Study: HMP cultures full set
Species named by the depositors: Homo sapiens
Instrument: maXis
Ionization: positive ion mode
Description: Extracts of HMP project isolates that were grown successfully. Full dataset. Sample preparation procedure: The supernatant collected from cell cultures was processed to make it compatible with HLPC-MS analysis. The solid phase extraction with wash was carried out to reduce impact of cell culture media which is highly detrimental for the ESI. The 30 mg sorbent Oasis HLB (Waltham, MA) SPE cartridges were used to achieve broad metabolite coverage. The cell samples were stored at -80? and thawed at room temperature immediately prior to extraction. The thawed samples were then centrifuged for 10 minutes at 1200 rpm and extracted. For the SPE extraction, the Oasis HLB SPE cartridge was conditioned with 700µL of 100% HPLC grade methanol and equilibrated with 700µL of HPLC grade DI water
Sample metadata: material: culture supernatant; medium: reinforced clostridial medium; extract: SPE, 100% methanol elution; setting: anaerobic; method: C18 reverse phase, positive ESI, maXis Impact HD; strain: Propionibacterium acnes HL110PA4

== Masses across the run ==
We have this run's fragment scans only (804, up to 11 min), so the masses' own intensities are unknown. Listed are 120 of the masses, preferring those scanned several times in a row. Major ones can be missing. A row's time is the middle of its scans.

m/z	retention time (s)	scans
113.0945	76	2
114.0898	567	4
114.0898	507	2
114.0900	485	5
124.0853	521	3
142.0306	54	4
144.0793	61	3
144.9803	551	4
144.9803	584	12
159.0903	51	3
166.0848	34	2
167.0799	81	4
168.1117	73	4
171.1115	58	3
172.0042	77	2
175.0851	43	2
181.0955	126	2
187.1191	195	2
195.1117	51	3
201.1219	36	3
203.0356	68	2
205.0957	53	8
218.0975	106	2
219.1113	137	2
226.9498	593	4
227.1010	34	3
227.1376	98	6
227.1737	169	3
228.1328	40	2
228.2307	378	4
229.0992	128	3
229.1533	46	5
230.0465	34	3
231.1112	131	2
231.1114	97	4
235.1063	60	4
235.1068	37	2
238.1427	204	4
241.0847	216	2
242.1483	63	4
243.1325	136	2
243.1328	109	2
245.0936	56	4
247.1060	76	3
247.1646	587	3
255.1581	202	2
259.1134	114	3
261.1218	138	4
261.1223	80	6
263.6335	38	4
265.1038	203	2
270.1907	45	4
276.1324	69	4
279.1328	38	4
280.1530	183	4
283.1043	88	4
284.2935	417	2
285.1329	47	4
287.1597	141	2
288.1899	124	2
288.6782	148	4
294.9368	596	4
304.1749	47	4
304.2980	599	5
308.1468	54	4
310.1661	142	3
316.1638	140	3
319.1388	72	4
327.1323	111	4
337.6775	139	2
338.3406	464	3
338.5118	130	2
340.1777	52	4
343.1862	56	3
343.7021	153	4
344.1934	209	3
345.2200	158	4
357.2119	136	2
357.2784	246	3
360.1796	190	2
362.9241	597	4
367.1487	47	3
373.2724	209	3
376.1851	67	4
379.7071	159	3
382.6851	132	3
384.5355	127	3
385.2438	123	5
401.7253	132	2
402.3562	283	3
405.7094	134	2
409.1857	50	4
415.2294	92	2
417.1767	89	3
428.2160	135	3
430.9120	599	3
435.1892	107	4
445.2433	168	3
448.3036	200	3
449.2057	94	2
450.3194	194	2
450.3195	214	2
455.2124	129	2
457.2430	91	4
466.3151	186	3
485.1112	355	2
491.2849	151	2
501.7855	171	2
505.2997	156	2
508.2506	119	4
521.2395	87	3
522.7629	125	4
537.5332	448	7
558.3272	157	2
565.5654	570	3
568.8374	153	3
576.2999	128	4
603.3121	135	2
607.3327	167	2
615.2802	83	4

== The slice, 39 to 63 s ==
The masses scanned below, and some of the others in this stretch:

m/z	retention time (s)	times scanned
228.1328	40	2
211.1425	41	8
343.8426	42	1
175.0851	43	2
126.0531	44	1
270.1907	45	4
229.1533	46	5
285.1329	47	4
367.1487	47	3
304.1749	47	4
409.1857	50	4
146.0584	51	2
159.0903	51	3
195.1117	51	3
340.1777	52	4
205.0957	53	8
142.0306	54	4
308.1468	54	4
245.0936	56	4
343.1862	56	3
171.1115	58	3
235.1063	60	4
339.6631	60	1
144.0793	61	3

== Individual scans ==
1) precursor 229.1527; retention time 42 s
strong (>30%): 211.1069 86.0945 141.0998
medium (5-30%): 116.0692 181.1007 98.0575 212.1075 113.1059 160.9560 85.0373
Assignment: Composition C11H21N2O3+; not identified further. This scan alone may not settle the call. Some main peaks are unassigned, so the spectrum may be mixed.

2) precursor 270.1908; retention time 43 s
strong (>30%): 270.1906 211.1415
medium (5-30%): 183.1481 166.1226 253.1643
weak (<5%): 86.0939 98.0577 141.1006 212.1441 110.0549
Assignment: Tentatively cyclo(L-Leu-Arg), CC(C)CC1NC(=O)C(CCCNC(=N)N)NC1=O or a related isomer (C12H23N5O2, [M+H]+). Class: Carboxylic acids and derivatives.
Peaks:
- 270.1906 = C12H24N5O2+ (precursor)
- 253.1643 = C12H21N4O2+
- 211.1415 = C9H17N5O+•
- 183.1481 = C10H19N2O+
- 166.1226 = C10H16NO+
Possible structures for C12H23N5O2 [M+H]+ (probability):
- cyclo(L-Leu-Arg), CC(C)CC1NC(=O)C(CCCNC(=N)N)NC1=O: 0.36
- CCC(C)C1NC(=O)C(CCCNC(=N)N)NC1=O (in silico): 0.08
- other: 0.56

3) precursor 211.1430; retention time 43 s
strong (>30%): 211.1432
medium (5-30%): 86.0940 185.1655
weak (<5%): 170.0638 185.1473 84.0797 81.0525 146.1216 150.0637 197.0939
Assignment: Composition C11H19N2O2+; not identified further. This scan alone may not settle the call.

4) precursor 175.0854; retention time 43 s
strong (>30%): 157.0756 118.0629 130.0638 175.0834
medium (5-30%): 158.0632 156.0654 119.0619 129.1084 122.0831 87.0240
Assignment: Likely formula C10H10N2O ([M+H]+, ion C10H11N2O+). This scan alone may not settle the call.
Peaks:
- 157.0756 = C10H9N2+
- 130.0638 = C9H8N+
- 122.0831 = C7H10N2+•
Possible structures for C10H10N2O [M+H]+ (probability):
- 2-amino-1-(1H-indol-3-yl)ethanone, NCC(=O)c1c[nH]c2ccccc12: 0.31
- other: 0.69

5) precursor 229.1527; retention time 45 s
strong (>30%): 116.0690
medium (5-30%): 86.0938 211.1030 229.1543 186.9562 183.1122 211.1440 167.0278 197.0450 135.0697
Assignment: Composition C11H21N2O3+; not identified further. This scan alone may not settle the call. Some main peaks are unassigned, so the spectrum may be mixed.

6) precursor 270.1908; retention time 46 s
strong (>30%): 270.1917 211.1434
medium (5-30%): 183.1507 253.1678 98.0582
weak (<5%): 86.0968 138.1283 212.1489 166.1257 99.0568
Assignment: Likely formula C12H23N5O2 ([M+H]+, ion C12H24N5O2+). Class: Carboxylic acids and derivatives. This scan alone may not settle the call.
Peaks:
- 270.1917 = C12H24N5O2+ (precursor)
- 211.1434 = C11H19N2O2+
- 138.1283 = C9H16N+
- 86.0968 = C5H12N+
Possible structures for C12H23N5O2 [M+H]+ (probability):
- cyclo(L-Leu-Arg), CC(C)CC1NC(=O)C(CCCNC(=N)N)NC1=O: 0.31
- CCC(C)C1NC(=O)C(CCCNC(=N)N)NC1=O (in silico): 0.06
- other: 0.63

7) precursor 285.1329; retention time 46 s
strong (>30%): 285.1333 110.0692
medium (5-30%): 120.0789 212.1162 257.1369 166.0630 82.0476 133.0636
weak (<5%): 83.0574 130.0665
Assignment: Ion formula probably C15H17N4O2+. This scan alone may not settle the call.

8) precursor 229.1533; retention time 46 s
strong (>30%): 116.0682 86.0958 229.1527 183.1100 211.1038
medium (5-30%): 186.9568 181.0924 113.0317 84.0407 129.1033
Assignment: Composition C11H21N2O3+; not identified further. This scan alone may not settle the call. Some main peaks are unassigned, so the spectrum may be mixed.

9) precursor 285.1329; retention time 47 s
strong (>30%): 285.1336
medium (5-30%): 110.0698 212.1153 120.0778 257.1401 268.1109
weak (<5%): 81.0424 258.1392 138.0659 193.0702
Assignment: Ion formula probably C15H17N4O2+. This scan alone may not settle the call.

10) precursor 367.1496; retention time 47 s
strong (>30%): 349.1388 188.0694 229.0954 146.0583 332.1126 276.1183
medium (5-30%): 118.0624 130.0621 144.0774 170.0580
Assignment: Likely 1-beta-D-Glucopyranosyl-L-tryptophan, NC(Cc1cn(C2OC(CO)C(O)C(O)C2O)c2ccccc12)C(=O)O or a close isomer (C17H22N2O7, [M+H]+).
Peaks:
- 349.1388 = C17H21N2O6+
- 332.1126 = C17H18NO6+
- 229.0954 = C13H13N2O2+
- 188.0694 = C11H10NO2+
- 170.0580 = C8H10O4+•
- 146.0583 = C9H8NO+
Possible structures for C17H22N2O7 [M+H]+ (probability):
- 1-beta-D-Glucopyranosyl-L-tryptophan, NC(Cc1cn(C2OC(CO)C(O)C(O)C2O)c2ccccc12)C(=O)O: 0.19
- Tryptophan 2-C-mannoside, NC(Cc1c(C2OC(CO)C(O)C(O)C2O)[nH]c2ccccc12)C(=O)O: 0.11
- other: 0.70

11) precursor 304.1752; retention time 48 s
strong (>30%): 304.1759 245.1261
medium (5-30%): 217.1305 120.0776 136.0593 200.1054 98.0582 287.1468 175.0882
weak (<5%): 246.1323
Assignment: Likely N=C(N)NCCCC1NC(=O)C(Cc2ccccc2)NC1=O or a close isomer (C15H21N5O2, [M+H]+). Class: Carboxylic acids and derivatives.
Peaks:
- 304.1759 = C15H22N5O2+ (precursor)
- 217.1305 = C11H15N5+•
- 200.1054 = C13H14NO+
- 120.0776 = C3H10N3O2+

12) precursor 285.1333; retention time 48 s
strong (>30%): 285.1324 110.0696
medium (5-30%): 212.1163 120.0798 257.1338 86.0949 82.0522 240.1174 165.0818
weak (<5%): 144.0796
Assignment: Likely formula C15H16N4O2 ([M+H]+, ion C15H17N4O2+). This scan alone may not settle the call.
Peaks:
- 285.1324 = C15H17N4O2+ (precursor)
- 212.1163 = C13H14N3+
- 144.0796 = C10H10N+
- 120.0798 = C8H10N+
- 86.0949 = C5H12N+
Possible structures for C15H16N4O2 [M+H]+ (probability):
- CYCLO(-HIS-PHE), O=C1NC(Cc2cnc[nH]2)C(=O)NC1Cc1ccccc1: 0.27
- other: 0.73

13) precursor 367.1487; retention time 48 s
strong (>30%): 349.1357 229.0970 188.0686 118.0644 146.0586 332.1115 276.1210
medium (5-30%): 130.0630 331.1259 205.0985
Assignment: Likely 1-beta-D-Glucopyranosyl-L-tryptophan, NC(Cc1cn(C2OC(CO)C(O)C(O)C2O)c2ccccc12)C(=O)O or a close isomer (C17H22N2O7, [M+H]+).
Peaks:
- 349.1357 = C17H21N2O6+
- 332.1115 = C17H18NO6+
- 331.1259 = C17H19N2O5+
- 276.1210 = C15H18NO4+
- 229.0970 = C13H13N2O2+
- 188.0686 = C11H10NO2+
- 146.0586 = C9H8NO+
- 118.0644 = C8H8N+

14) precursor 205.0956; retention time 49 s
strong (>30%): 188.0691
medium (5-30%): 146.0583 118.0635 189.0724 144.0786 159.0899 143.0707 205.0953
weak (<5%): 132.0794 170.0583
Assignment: Ion formula probably C11H13N2O2+. This scan alone may not settle the call.
Peaks:
- 205.0953 = C11H13N2O2+ (precursor)
- 188.0691 = C11H10NO2+
- 132.0794 = C9H10N+

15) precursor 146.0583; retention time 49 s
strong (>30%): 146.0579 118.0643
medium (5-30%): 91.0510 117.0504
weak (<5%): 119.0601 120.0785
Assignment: Ion formula probably C7H9NNaO+. This scan alone may not settle the call.

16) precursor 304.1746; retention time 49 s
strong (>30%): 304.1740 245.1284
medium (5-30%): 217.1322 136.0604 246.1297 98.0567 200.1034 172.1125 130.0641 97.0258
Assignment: Tentatively N=C(N)NCCCC1NC(=O)C(Cc2ccccc2)NC1=O or a related isomer (C15H21N5O2, [M+H]+). This scan alone may not settle the call.
Peaks:
- 304.1740 = C15H22N5O2+ (precursor)
- 245.1284 = C14H17N2O2+
- 217.1322 = C13H17N2O+
- 172.1125 = C12H14N+
- 136.0604 = C5H6N5+
- 130.0641 = C9H8N+
- 97.0258 = C3H3N3O+•

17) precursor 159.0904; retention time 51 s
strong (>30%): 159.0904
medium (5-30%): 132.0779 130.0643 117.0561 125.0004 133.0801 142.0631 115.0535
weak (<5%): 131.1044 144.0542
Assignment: Ion formula probably C10H11N2+. This scan alone may not settle the call.

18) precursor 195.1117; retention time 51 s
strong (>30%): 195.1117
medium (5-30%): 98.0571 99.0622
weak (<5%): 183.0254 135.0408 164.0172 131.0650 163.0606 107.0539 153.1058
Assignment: Composition C10H15N2O2+; not identified further. This scan alone may not settle the call.

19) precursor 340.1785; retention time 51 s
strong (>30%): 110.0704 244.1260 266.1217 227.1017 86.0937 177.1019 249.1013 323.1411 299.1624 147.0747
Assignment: Ion formula probably C18H22N5O2+. This scan alone may not settle the call.

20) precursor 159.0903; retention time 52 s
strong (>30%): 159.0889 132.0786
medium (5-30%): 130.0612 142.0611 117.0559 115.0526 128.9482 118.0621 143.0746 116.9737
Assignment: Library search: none. No confident formula. Precursor loses HCN to 132.0786.

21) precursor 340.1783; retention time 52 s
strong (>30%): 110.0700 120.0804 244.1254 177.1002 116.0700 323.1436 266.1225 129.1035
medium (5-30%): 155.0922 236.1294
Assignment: Tentatively Alogliptin, Cn1c(=O)cc(N2CCCC(N)C2)n(Cc2ccccc2C#N)c1=O (C18H21N5O2, [M+H]+). This scan alone may not settle the call.
Peaks:
- 236.1294 = C16H16N2+•
- 177.1002 = C8H11N5+•
- 155.0922 = C6H11N4O+
- 120.0804 = C8H10N+
- 116.0700 = C5H10NO2+
- 110.0700 = C5H8N3+
Possible structures for C18H21N5O2 [M+H]+ (probability):
- Alogliptin, Cn1c(=O)cc(N2CCCC(N)C2)n(Cc2ccccc2C#N)c1=O: 0.54
- other: 0.46

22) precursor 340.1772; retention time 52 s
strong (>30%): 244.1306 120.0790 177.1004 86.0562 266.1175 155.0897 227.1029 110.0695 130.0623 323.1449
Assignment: Ion formula probably C18H22N5O2+. This scan alone may not settle the call. Some main peaks are unassigned, so the spectrum may be mixed.

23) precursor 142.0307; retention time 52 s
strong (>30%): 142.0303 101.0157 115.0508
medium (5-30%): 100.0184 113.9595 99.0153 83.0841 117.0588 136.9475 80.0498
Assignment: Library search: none. No confident formula. Fragments with one fitting formula: 80.0498 C5H6N+.

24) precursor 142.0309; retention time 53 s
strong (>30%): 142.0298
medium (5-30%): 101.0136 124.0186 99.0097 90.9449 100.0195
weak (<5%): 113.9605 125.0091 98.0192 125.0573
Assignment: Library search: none. No confident formula. Precursor loses C2H2O to 100.0195.

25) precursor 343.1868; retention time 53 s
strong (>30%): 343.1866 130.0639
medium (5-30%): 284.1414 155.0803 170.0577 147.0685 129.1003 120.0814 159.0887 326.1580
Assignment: Ion formula probably C17H23N6O2+. This scan alone may not settle the call.
Peaks:
- 326.1580 = C17H20N5O2+
- 170.0577 = C9H6N4+•
- 155.0803 = C7H11N2O2+
- 147.0685 = C9H9NO+•
- 130.0639 = C9H8N+
- 120.0814 = C8H10N+
Possible structures for C17H22N6O2 [M+H]+ (probability):
- NC(N)=NCCCC1NC(=O)C(Cc2c[nH]c3ccccc23)NC1=O: 0.11
- other: 0.89

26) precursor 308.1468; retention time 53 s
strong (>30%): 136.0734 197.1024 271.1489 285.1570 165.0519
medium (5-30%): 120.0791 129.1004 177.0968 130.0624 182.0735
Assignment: Ion formula probably C16H22NO5+. This scan alone may not settle the call. Some main peaks are unassigned, so the spectrum may be mixed.

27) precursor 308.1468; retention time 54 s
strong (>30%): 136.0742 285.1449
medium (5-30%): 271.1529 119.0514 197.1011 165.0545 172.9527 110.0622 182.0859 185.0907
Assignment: Composition C16H22NO5+; not identified further. This scan alone may not settle the call. Some main peaks are unassigned, so the spectrum may be mixed.

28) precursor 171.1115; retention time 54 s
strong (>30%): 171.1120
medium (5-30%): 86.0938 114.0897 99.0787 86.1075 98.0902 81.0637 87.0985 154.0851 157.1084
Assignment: Composition C8H15N2O2+; not identified further. This scan alone may not settle the call.

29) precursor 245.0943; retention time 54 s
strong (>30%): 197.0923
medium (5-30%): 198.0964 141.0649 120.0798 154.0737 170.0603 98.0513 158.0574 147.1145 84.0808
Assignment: Tentatively CSCCC1NC(=O)C2CC(O)CN2C1=O or a related isomer (C10H16N2O3S, [M+H]+). Class: Carboxylic acids and derivatives.
Peaks:
- 197.0923 = C9H13N2O3+
- 141.0649 = C6H9N2O2+
- 120.0798 = C8H10N+
- 84.0808 = C5H10N+

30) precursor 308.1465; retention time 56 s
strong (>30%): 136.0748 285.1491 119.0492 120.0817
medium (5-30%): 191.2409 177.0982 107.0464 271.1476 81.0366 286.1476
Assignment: Ion formula probably C16H22NO5+. This scan alone may not settle the call. Some main peaks are unassigned, so the spectrum may be mixed.

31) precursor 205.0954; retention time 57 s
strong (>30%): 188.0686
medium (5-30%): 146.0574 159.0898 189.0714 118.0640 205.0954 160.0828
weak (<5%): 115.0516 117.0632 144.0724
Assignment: Likely Tryptophan, NC(Cc1c[nH]c2ccccc12)C(=O)O (C11H12N2O2, [M+H]+). Class: Indoles and derivatives. This scan alone may not settle the call.
Peaks:
- 205.0954 = C11H13N2O2+ (precursor)
- 188.0686 = C11H10NO2+
- 118.0640 = C8H8N+ (piece *c1c[nH]c2ccccc12)
Possible structures for C11H12N2O2 [M+H]+ (probability):
- Tryptophan, NC(Cc1c[nH]c2ccccc12)C(=O)O: 0.87
- other: 0.13

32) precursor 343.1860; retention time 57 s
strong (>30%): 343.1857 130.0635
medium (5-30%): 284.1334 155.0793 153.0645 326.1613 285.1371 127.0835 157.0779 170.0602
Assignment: Tentatively NC(N)=NCCCC1NC(=O)C(Cc2c[nH]c3ccccc23)NC1=O or a related isomer (C17H22N6O2, [M+H]+). Class: Indoles and derivatives. This scan alone may not settle the call.
Peaks:
- 343.1857 = C17H23N6O2+ (precursor)
- 326.1613 = C17H20N5O2+
- 170.0602 = C11H8NO+
- 155.0793 = C5H9N5O+•
- 153.0645 = C7H9N2O2+
- 130.0635 = C9H8N+

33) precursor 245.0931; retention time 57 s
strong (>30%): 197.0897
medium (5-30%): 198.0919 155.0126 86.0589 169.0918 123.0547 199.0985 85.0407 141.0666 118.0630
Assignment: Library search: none. No confident formula. Precursor loses CH4S to 197.0897. Fragments with one fitting formula: 86.0589 C4H8NO+.

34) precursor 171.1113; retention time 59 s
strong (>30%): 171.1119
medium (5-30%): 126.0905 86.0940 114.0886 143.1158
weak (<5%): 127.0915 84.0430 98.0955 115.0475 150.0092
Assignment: Composition C8H15N2O2+; not identified further. This scan alone may not settle the call.

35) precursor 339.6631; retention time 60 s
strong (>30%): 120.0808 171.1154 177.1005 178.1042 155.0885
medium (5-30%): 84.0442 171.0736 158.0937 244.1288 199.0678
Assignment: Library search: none. No confident formula. Fragments with one fitting formula: 120.0808 C8H10N+, 84.0442 C4H6NO+.

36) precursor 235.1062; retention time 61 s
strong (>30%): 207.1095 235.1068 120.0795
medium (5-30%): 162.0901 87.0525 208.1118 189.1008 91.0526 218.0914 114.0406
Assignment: Composition C12H15N2O3+; not identified further. This scan alone may not settle the call.

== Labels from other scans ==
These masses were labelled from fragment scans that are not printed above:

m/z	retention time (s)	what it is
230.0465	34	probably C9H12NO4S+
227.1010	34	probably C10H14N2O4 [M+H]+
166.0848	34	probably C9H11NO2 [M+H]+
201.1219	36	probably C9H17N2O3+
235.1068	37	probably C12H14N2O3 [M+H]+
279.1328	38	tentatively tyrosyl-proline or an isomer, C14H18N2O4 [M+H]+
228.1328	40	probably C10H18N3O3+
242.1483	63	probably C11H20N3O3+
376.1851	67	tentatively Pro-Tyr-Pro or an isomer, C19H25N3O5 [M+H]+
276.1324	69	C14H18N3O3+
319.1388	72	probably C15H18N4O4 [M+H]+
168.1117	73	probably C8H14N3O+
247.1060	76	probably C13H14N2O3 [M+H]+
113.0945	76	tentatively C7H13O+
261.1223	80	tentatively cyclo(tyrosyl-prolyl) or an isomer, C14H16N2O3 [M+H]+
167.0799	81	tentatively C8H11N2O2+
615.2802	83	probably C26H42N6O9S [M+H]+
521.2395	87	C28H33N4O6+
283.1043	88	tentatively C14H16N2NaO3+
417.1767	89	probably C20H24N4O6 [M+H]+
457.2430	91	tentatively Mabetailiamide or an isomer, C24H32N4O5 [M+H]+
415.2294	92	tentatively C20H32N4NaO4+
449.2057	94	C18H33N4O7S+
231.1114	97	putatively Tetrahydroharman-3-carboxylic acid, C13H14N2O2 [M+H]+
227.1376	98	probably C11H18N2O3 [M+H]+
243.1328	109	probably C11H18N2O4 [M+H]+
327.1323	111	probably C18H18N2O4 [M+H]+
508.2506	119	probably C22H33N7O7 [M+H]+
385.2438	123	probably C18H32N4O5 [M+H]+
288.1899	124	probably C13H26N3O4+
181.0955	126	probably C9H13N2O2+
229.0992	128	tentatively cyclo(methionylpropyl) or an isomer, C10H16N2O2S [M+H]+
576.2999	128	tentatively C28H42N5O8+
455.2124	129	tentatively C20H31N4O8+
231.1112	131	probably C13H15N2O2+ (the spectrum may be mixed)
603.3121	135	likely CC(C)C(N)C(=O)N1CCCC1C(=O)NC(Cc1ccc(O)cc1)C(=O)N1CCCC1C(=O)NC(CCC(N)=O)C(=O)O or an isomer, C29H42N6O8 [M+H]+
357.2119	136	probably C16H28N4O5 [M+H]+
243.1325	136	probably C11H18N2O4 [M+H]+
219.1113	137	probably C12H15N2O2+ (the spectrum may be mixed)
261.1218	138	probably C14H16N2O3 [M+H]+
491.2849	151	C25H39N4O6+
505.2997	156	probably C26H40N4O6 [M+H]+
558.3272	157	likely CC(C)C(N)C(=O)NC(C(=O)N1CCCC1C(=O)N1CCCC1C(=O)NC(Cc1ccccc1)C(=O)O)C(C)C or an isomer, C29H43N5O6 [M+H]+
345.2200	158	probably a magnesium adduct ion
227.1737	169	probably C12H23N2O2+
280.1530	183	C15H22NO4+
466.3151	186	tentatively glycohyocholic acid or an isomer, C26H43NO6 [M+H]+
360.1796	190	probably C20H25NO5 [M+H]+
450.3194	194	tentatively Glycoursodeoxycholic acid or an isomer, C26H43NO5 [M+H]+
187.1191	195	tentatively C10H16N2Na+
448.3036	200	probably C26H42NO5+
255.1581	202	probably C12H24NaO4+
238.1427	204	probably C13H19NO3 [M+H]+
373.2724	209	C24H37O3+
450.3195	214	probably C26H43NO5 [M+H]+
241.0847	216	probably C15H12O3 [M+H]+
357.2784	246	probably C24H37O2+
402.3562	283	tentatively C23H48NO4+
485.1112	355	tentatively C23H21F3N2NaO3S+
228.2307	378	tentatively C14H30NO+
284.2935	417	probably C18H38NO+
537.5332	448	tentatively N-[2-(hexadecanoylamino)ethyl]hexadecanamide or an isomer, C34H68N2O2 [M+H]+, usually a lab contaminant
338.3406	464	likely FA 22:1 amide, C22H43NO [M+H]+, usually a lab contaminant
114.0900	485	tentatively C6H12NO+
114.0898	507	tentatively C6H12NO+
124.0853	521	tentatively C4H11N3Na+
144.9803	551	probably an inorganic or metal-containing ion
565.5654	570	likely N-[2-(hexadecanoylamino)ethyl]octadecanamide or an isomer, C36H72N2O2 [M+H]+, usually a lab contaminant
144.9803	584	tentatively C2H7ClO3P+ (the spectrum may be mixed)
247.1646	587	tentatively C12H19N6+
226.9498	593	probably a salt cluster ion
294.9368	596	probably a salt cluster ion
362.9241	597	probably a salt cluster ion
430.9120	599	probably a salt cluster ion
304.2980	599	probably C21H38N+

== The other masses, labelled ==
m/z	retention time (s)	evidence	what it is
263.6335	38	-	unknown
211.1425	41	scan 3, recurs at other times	probably C11H19N2O2+ (perhaps background, or a peak's tail)
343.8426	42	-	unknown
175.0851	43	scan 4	probably C10H10N2O [M+H]+
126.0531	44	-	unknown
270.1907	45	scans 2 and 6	tentatively cyclo(L-Leu-Arg) or an isomer, C12H23N5O2 [M+H]+
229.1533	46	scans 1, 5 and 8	probably C11H21N2O3+ (the spectrum may be mixed)
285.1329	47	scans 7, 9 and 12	probably C15H16N4O2 [M+H]+
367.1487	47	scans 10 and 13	likely 1-beta-D-Glucopyranosyl-L-tryptophan or an isomer, C17H22N2O7 [M+H]+
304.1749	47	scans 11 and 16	likely N=C(N)NCCCC1NC(=O)C(Cc2ccccc2)NC1=O or an isomer, C15H21N5O2 [M+H]+
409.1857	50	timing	probably [2M+H]+ of the molecule that gives 205.0957 (likely Tryptophan)
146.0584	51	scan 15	tentatively C7H9NNaO+
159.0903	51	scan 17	tentatively C10H11N2+
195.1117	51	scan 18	probably C10H15N2O2+
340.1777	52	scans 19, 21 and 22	tentatively Alogliptin, C18H21N5O2 [M+H]+
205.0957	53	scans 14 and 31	likely Tryptophan, C11H12N2O2 [M+H]+
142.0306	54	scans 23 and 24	unknown
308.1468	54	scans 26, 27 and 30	tentatively C16H22NO5+ (the spectrum may be mixed)
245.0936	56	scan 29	tentatively CSCCC1NC(=O)C2CC(O)CN2C1=O or an isomer, C10H16N2O3S [M+H]+
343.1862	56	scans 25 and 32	tentatively NC(N)=NCCCC1NC(=O)C(Cc2c[nH]c3ccccc23)NC1=O or an isomer, C17H22N6O2 [M+H]+
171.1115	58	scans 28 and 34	probably C8H15N2O2+
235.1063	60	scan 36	probably C12H15N2O3+
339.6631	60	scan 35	unknown
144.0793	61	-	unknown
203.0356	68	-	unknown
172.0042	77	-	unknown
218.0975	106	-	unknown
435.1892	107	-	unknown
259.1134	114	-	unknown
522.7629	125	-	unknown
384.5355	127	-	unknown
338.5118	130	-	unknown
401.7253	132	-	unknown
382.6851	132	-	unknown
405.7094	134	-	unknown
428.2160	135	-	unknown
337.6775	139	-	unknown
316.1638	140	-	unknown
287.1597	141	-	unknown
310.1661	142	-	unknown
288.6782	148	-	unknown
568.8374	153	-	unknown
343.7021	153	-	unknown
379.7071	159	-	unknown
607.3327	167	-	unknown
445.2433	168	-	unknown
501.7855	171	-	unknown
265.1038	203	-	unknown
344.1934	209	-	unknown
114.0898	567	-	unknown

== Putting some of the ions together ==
- At 53 s, 2 masses probably come from one molecule, likely Tryptophan (C11H12N2O2): 205.0957 [M+H]+ and 409.1857 [2M+H]+.